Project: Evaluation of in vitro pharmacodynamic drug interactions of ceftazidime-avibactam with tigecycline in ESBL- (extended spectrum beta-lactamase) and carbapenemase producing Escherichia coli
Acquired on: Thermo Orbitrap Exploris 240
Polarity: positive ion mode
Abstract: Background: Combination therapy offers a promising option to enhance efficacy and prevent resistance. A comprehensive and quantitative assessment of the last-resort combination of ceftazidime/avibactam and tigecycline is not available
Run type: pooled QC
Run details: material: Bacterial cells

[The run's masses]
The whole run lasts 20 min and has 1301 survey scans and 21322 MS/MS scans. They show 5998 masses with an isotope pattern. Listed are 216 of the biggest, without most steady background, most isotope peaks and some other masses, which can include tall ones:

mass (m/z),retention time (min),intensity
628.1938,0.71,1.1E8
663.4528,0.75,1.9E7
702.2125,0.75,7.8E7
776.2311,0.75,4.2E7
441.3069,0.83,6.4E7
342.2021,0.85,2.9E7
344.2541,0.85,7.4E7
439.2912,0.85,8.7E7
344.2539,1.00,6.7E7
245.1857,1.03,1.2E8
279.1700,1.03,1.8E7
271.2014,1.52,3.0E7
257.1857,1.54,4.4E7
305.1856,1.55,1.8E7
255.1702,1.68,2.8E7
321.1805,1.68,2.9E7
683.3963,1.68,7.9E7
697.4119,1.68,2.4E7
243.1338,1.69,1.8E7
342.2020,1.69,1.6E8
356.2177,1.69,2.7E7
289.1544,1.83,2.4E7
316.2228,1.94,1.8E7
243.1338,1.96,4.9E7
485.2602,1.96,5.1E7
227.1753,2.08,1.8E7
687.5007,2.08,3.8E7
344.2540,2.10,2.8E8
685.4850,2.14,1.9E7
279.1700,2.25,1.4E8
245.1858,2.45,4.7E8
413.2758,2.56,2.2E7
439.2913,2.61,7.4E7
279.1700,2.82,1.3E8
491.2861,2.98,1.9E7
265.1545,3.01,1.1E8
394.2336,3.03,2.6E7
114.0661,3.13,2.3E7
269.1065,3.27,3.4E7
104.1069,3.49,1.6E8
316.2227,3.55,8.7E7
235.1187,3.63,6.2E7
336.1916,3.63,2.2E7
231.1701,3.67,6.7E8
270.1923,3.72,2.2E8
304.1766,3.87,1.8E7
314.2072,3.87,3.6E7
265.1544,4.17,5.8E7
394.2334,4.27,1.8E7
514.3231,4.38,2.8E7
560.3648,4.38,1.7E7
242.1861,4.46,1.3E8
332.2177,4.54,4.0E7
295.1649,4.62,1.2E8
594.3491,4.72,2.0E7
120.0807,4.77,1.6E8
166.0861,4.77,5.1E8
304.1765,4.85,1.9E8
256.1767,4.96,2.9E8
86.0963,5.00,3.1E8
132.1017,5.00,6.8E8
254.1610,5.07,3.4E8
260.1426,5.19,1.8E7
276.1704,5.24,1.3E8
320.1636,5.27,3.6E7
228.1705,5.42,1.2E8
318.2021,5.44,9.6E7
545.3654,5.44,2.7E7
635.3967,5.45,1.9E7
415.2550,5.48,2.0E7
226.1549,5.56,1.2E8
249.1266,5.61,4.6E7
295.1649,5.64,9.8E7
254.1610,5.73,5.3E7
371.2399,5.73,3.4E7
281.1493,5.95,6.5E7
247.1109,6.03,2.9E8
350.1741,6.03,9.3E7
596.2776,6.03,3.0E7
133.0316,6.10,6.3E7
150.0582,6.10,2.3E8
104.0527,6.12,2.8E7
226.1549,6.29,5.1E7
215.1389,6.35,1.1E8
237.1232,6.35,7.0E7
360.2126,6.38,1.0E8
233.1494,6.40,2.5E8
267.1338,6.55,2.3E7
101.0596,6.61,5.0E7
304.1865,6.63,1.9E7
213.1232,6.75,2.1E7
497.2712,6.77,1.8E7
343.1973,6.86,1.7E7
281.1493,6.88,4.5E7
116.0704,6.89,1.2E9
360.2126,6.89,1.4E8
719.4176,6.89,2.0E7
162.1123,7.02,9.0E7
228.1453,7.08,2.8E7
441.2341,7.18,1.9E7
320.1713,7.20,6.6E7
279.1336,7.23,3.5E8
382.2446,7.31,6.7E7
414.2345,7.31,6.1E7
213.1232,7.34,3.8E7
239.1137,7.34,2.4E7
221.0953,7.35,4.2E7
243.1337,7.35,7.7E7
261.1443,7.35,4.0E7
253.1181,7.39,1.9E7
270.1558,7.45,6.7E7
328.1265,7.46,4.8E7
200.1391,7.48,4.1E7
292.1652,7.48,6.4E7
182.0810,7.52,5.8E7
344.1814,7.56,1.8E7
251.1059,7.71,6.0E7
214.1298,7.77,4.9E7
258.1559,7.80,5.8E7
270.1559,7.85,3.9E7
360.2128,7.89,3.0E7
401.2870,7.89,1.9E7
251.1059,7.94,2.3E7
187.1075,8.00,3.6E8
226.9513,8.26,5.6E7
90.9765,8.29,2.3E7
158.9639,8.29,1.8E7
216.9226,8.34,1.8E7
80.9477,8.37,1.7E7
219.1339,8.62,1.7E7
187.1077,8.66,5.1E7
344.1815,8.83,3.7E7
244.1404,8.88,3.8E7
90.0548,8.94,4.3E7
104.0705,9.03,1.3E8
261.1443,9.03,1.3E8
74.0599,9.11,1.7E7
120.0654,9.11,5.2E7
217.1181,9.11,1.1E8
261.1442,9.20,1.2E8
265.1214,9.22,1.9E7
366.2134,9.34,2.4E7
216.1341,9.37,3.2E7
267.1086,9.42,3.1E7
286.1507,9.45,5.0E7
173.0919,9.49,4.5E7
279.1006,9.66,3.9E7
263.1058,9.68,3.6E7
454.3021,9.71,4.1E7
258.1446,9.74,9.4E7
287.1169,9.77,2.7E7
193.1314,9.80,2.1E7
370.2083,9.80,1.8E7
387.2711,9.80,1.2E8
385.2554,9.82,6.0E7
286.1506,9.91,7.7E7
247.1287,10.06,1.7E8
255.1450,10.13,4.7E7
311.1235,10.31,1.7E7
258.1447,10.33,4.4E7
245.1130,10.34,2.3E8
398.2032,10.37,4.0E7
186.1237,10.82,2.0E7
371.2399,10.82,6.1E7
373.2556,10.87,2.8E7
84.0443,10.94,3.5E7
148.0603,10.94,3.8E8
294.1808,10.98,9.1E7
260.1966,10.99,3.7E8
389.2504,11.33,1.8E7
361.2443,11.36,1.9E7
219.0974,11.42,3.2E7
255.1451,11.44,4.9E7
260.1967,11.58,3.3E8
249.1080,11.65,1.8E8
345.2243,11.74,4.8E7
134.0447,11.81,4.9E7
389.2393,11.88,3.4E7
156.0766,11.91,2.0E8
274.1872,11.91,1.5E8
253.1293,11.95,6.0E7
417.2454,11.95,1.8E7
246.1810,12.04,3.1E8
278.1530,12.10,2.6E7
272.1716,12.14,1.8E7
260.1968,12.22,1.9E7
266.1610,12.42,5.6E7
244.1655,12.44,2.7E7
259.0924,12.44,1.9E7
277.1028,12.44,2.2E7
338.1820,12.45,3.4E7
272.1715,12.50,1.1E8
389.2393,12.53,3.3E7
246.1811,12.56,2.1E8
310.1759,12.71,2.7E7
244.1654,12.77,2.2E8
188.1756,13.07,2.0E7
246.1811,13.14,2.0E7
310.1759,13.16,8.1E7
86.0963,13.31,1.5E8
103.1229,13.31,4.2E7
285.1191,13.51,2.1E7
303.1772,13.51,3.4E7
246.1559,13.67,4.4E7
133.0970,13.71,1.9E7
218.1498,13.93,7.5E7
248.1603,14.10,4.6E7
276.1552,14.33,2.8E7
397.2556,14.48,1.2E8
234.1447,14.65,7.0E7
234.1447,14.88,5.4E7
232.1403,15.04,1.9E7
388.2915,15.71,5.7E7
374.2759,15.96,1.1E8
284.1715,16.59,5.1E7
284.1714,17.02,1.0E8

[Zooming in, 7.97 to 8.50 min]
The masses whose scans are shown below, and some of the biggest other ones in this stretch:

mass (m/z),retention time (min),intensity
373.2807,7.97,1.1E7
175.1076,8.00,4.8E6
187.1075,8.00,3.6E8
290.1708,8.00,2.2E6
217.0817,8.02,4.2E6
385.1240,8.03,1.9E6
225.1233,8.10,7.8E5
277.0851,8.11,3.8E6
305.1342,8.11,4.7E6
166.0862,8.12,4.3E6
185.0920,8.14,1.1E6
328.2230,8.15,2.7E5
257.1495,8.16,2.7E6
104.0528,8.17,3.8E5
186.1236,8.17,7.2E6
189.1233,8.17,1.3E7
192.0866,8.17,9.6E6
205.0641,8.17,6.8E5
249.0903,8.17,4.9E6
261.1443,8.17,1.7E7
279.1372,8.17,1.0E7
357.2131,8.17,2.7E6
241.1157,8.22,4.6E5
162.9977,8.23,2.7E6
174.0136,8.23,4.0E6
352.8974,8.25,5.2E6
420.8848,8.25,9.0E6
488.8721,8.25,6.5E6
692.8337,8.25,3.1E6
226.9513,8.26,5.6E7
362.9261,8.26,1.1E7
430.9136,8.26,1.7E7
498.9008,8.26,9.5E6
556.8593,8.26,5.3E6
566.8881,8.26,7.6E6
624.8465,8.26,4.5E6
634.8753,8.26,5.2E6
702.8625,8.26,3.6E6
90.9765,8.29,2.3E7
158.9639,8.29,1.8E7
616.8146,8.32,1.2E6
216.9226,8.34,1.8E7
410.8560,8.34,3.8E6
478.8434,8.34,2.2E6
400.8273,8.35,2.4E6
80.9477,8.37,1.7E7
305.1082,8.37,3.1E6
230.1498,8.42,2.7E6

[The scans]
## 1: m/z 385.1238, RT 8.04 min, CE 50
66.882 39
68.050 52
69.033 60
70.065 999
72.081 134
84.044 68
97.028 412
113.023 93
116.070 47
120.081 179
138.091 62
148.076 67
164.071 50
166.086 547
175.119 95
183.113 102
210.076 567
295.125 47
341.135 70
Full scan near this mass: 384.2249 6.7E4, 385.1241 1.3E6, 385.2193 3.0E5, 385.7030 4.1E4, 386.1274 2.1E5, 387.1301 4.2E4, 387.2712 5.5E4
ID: Formula C16H20N2O9 ([M+H]+), rings plus double bonds: 8. No structure assigned.
Peak assignments: 68.050 = C4H6N+; 69.033 = C4H5O+; 70.065 = C4H8N+; 72.081 = C4H10N+; 84.044 = C4H6NO+; 97.028 = C5H5O2+; 113.023 = C5H5O3+; 116.070 = C5H10NO2+; 120.081 = C8H10N+; 138.091 = C8H12NO+; 148.076 = C9H10NO+; 164.071 = C9H10NO2+; 166.086 = C9H12NO2+; 183.113 = C9H15N2O2+; 210.076 = C10H12NO4+; 341.135 = C15H21N2O7+ (loss of CO2)

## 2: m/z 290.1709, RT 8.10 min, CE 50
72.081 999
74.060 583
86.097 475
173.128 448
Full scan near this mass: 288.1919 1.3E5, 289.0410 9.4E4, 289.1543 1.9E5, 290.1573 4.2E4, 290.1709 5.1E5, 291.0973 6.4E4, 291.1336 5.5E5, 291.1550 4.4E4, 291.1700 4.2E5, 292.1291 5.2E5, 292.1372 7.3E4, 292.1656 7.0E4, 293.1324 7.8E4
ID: C12H24N3O5+; most likely C12H23N3O5 as [M+H]+. No structure assigned.
Peak assignments: 72.081 = C4H10N+; 74.060 = C3H8NO+; 86.097 = C5H12N+; 173.128 = C8H17N2O2+

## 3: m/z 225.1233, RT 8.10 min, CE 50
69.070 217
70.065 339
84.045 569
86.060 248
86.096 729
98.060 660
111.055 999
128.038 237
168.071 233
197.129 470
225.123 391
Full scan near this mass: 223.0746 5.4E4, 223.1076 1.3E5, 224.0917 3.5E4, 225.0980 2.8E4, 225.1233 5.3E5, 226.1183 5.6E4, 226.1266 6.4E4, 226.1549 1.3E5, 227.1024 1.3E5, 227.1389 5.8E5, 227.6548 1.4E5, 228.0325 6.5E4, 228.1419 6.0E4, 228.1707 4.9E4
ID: Composition C11H17N2O3+; not identified further.
Peak assignments: 69.070 = C5H9+; 70.065 = C4H8N+; 84.045 = C4H6NO+; 86.060 = C4H8NO+; 86.096 = C5H12N+; 98.060 = C5H8NO+; 111.055 = C5H7N2O+; 225.123 = C11H17N2O3+ (precursor)

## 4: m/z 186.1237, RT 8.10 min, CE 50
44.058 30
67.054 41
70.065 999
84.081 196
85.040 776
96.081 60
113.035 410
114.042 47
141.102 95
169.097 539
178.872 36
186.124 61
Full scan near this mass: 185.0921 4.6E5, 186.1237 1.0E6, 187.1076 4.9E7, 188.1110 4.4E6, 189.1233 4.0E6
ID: Composition C8H16N3O2+; not identified further.
Ranked candidates for C8H15N3O2 [M+H]+: 0.23 NCCCCC1NC(=O)CNC1=O; 0.77 none of these
Peak assignments: 67.054 = C5H7+; 70.065 = C4H8N+; 84.081 = C5H10N+; 85.040 = C3H5N2O+; 96.081 = C6H10N+ (loss of C2H6N2O2); 113.035 = C4H5N2O2+ (loss of C4H11N); 141.102 = C7H13N2O+ (loss of CH3NO); 169.097 = C8H13N2O2+ (loss of NH3); 186.124 = C8H16N3O2+ (precursor)

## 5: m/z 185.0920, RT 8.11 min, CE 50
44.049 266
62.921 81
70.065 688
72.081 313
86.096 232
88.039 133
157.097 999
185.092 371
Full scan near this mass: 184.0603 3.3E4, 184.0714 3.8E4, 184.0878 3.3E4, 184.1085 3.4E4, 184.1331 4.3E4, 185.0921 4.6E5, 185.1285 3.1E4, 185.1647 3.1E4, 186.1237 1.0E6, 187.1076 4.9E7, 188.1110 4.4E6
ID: Composition C8H13N2O3+; not identified further.
Peak assignments: 44.049 = C2H6N+; 70.065 = C4H8N+; 72.081 = C4H10N+; 86.096 = C5H12N+ (loss of C3HNO3); 88.039 = C3H6NO2+ (loss of C5H7NO); 157.097 = C7H13N2O2+ (loss of CO); 185.092 = C8H13N2O3+ (precursor)

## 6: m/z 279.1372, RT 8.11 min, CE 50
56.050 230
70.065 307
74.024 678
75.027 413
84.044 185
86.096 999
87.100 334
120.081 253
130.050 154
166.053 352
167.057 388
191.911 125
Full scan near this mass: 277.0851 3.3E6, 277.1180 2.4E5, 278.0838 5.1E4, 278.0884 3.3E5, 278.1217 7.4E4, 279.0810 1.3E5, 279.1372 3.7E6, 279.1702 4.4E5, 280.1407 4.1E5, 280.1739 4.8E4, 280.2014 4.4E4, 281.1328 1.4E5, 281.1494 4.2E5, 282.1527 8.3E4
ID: C11H23N2O4S+; most likely C11H22N2O4S as [M+H]+. No structure assigned. Likely class: Carboxylic acids and derivatives.
Peak assignments: 56.050 = C3H6N+; 70.065 = C4H8N+; 74.024 = C2H4NO2+; 75.027 = C3H7S+; 84.044 = C4H6NO+; 86.096 = C5H12N+; 120.081 = C8H10N+; 130.050 = C5H8NO3+; 166.053 = C5H12NO3S+

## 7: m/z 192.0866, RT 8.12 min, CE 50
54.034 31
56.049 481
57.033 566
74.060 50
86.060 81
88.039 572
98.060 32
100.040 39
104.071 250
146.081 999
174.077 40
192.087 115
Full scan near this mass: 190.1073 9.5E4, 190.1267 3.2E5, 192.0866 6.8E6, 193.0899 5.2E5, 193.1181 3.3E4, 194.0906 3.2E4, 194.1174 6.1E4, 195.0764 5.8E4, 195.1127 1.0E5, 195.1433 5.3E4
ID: C7H14NO5+; most likely C7H13NO5 as [M+H]+. No structure assigned. Likely class: Carboxylic acids and derivatives.
Ranked candidates for C7H13NO5 [M+H]+: 0.34 CC1(C(=O)O)NC(CO)(CO)CO1; 0.66 none of these
Peak assignments: 56.049 = C3H6N+; 57.033 = C3H5O+; 74.060 = C3H8NO+; 86.060 = C4H8NO+; 88.039 = C3H6NO2+; 104.071 = C4H10NO2+ (loss of C3H4O3); 146.081 = C6H12NO3+ (loss of CH2O2); 192.087 = C7H14NO5+ (precursor)

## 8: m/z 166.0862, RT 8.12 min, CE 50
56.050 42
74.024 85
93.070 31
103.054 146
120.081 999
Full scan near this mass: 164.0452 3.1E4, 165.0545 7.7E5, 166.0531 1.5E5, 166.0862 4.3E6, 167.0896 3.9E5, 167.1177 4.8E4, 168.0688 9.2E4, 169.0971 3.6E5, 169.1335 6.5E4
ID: Phenylalanine, C9H11NO2, [M+H]+, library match (level 2). SMILES C(=O)(O)C(N)Cc1ccccc1. Belongs to Organic acids and derivatives > Carboxylic acids and derivatives.
Peak assignments: 93.070 = C7H9+ (loss of C2H3NO2); 103.054 = C8H7+ (loss of CH5NO2); 120.081 = C8H10N+ (loss of CH2O2)

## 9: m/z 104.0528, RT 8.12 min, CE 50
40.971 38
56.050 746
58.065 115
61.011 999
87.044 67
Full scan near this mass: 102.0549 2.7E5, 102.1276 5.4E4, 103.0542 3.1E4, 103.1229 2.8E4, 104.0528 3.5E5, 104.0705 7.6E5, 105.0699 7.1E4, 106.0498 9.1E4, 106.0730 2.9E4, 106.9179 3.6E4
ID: Composition C4H10NS+; not identified further. May be an in-source fragment.
Peak assignments: 56.050 = C3H6N+ (loss of CH4S); 58.065 = C3H8N+ (loss of CH2S); 61.011 = C2H5S+ (loss of C2H5N)

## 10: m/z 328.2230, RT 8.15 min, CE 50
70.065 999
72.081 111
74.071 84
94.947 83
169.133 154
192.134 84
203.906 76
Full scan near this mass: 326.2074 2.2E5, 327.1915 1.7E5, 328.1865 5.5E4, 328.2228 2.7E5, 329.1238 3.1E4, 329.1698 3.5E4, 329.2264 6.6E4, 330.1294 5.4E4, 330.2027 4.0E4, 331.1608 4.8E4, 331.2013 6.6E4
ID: Composition C16H30N3O4+; not identified further.
Ranked candidates for C16H29N3O4 [M+H]+: 0.15 Diprotin B, CC(C)CC(NC(=O)C1CCCN1C(=O)C(N)C(C)C)C(=O)O; 0.08 CCC(C)C(NC(=O)C1CCCN1C(=O)C(N)C(C)C)C(=O)O; 0.77 none of these
Peak assignments: 70.065 = C4H8N+; 72.081 = C4H10N+; 169.133 = C9H17N2O+; 192.134 = C7H18N3O3+

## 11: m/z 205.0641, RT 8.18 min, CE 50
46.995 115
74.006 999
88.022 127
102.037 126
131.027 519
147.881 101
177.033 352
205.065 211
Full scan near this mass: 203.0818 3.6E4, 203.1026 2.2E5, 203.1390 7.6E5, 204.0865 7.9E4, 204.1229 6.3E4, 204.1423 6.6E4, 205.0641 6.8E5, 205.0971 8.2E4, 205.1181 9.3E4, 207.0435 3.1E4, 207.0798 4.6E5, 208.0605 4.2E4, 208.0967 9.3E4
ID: Composition C7H13N2O3S+; not identified further. Likely class: Carboxylic acids and derivatives.
Peak assignments: 46.995 = CH3S+; 74.006 = C2H4NS+; 88.022 = C3H6NS+; 102.037 = C4H8NS+; 131.027 = C4H7N2OS+ (loss of C3H6O2); 177.033 = C5H9N2O3S+ (loss of C2H4); 205.065 = C7H13N2O3S+ (precursor)

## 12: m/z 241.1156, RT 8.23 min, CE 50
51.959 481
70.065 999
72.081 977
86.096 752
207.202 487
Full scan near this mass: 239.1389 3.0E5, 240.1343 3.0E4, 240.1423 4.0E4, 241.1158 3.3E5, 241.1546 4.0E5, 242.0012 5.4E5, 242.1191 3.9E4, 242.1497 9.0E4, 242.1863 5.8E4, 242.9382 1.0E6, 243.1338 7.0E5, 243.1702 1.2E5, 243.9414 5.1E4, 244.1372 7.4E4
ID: Composition C9H18N2NaO4+; not identified further. Another ion of the same compound would help confirm this.
Peak assignments: 70.065 = C4H8N+; 72.081 = C4H10N+; 86.096 = C5H12N+

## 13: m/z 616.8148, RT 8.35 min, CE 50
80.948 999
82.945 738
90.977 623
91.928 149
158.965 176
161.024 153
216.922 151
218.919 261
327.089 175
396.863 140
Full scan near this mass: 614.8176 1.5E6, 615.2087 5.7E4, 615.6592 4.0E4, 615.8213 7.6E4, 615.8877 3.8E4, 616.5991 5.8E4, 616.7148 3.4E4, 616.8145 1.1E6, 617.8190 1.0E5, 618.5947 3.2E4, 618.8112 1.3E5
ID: Reads as inorganic or metal-containing ion.

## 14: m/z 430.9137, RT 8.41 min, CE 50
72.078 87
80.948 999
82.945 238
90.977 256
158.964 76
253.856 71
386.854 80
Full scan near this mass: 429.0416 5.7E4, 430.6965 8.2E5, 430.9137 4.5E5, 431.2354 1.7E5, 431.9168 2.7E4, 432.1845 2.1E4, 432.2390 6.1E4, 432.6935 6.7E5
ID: Reads as salt cluster ion. The spectrum may be mixed.

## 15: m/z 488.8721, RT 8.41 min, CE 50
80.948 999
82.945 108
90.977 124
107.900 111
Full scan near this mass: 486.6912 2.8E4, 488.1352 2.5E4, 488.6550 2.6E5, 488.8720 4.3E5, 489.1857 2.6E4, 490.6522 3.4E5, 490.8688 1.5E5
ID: Reads as inorganic or metal-containing ion. A better scan would help confirm this.

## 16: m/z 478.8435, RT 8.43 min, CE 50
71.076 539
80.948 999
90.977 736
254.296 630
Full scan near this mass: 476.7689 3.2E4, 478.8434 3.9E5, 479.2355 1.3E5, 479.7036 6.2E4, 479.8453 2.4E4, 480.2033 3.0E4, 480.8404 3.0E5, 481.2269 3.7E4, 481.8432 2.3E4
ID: Reads as inorganic or metal-containing ion. A better scan would help confirm this.

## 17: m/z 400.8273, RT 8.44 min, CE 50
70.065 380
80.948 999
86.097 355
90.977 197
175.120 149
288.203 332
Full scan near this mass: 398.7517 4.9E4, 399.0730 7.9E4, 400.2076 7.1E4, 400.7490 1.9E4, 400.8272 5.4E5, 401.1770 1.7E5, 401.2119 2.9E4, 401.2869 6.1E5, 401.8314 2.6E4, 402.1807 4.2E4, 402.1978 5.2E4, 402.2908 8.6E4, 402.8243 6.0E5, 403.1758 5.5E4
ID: Reads as inorganic or metal-containing ion. The spectrum may be mixed.

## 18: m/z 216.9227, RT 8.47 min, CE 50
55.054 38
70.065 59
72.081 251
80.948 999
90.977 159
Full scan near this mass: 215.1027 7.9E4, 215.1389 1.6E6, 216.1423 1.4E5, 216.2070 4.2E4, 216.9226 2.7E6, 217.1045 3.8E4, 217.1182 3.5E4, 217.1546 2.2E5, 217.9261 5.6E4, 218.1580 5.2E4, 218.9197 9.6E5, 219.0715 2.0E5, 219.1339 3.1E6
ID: Reads as inorganic or metal-containing ion.

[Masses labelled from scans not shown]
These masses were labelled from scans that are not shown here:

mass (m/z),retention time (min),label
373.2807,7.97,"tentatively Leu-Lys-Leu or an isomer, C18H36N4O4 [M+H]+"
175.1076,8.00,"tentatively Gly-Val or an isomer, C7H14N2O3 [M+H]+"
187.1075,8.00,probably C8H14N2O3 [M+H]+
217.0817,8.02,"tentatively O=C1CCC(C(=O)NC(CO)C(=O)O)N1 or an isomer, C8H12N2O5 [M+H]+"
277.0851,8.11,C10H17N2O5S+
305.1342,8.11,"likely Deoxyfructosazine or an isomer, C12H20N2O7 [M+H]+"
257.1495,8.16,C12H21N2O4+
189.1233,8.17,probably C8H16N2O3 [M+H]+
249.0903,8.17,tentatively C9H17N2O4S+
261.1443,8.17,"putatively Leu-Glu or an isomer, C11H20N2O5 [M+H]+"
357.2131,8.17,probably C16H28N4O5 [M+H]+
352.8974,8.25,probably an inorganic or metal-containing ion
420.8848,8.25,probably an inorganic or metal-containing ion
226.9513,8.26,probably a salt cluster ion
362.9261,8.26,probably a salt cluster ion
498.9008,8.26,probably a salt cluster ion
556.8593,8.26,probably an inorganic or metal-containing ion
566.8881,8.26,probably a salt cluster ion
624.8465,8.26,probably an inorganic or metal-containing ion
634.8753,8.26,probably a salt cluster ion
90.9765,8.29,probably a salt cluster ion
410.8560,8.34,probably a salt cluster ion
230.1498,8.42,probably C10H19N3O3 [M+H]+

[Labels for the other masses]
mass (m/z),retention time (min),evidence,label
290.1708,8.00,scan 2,probably C12H23N3O5 [M+H]+
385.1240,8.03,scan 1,probably C16H20N2O9 [M+H]+
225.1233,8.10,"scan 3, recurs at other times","C11H17N2O3+ (perhaps background, or a peak's tail)"
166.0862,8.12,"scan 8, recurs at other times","putatively Phenylalanine, C9H11NO2 [M+H]+ (perhaps background, or a peak's tail)"
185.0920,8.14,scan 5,C8H13N2O3+
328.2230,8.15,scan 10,C16H30N3O4+
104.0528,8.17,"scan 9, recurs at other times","C4H10NS+ (perhaps background, or a peak's tail)"
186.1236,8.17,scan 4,C8H16N3O2+
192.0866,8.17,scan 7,probably C7H13NO5 [M+H]+
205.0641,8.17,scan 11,C7H13N2O3S+
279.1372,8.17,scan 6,probably C11H22N2O4S [M+H]+
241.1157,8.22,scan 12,probably C9H18N2NaO4+
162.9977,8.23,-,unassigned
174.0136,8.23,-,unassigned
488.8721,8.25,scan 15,probably an inorganic or metal-containing ion
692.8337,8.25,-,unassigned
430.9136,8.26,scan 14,probably a salt cluster ion
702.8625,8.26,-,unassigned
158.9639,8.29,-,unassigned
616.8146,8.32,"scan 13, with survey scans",probably an isotope peak of 614.8178
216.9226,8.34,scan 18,probably an inorganic or metal-containing ion
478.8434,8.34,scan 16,probably an inorganic or metal-containing ion
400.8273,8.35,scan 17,probably an inorganic or metal-containing ion
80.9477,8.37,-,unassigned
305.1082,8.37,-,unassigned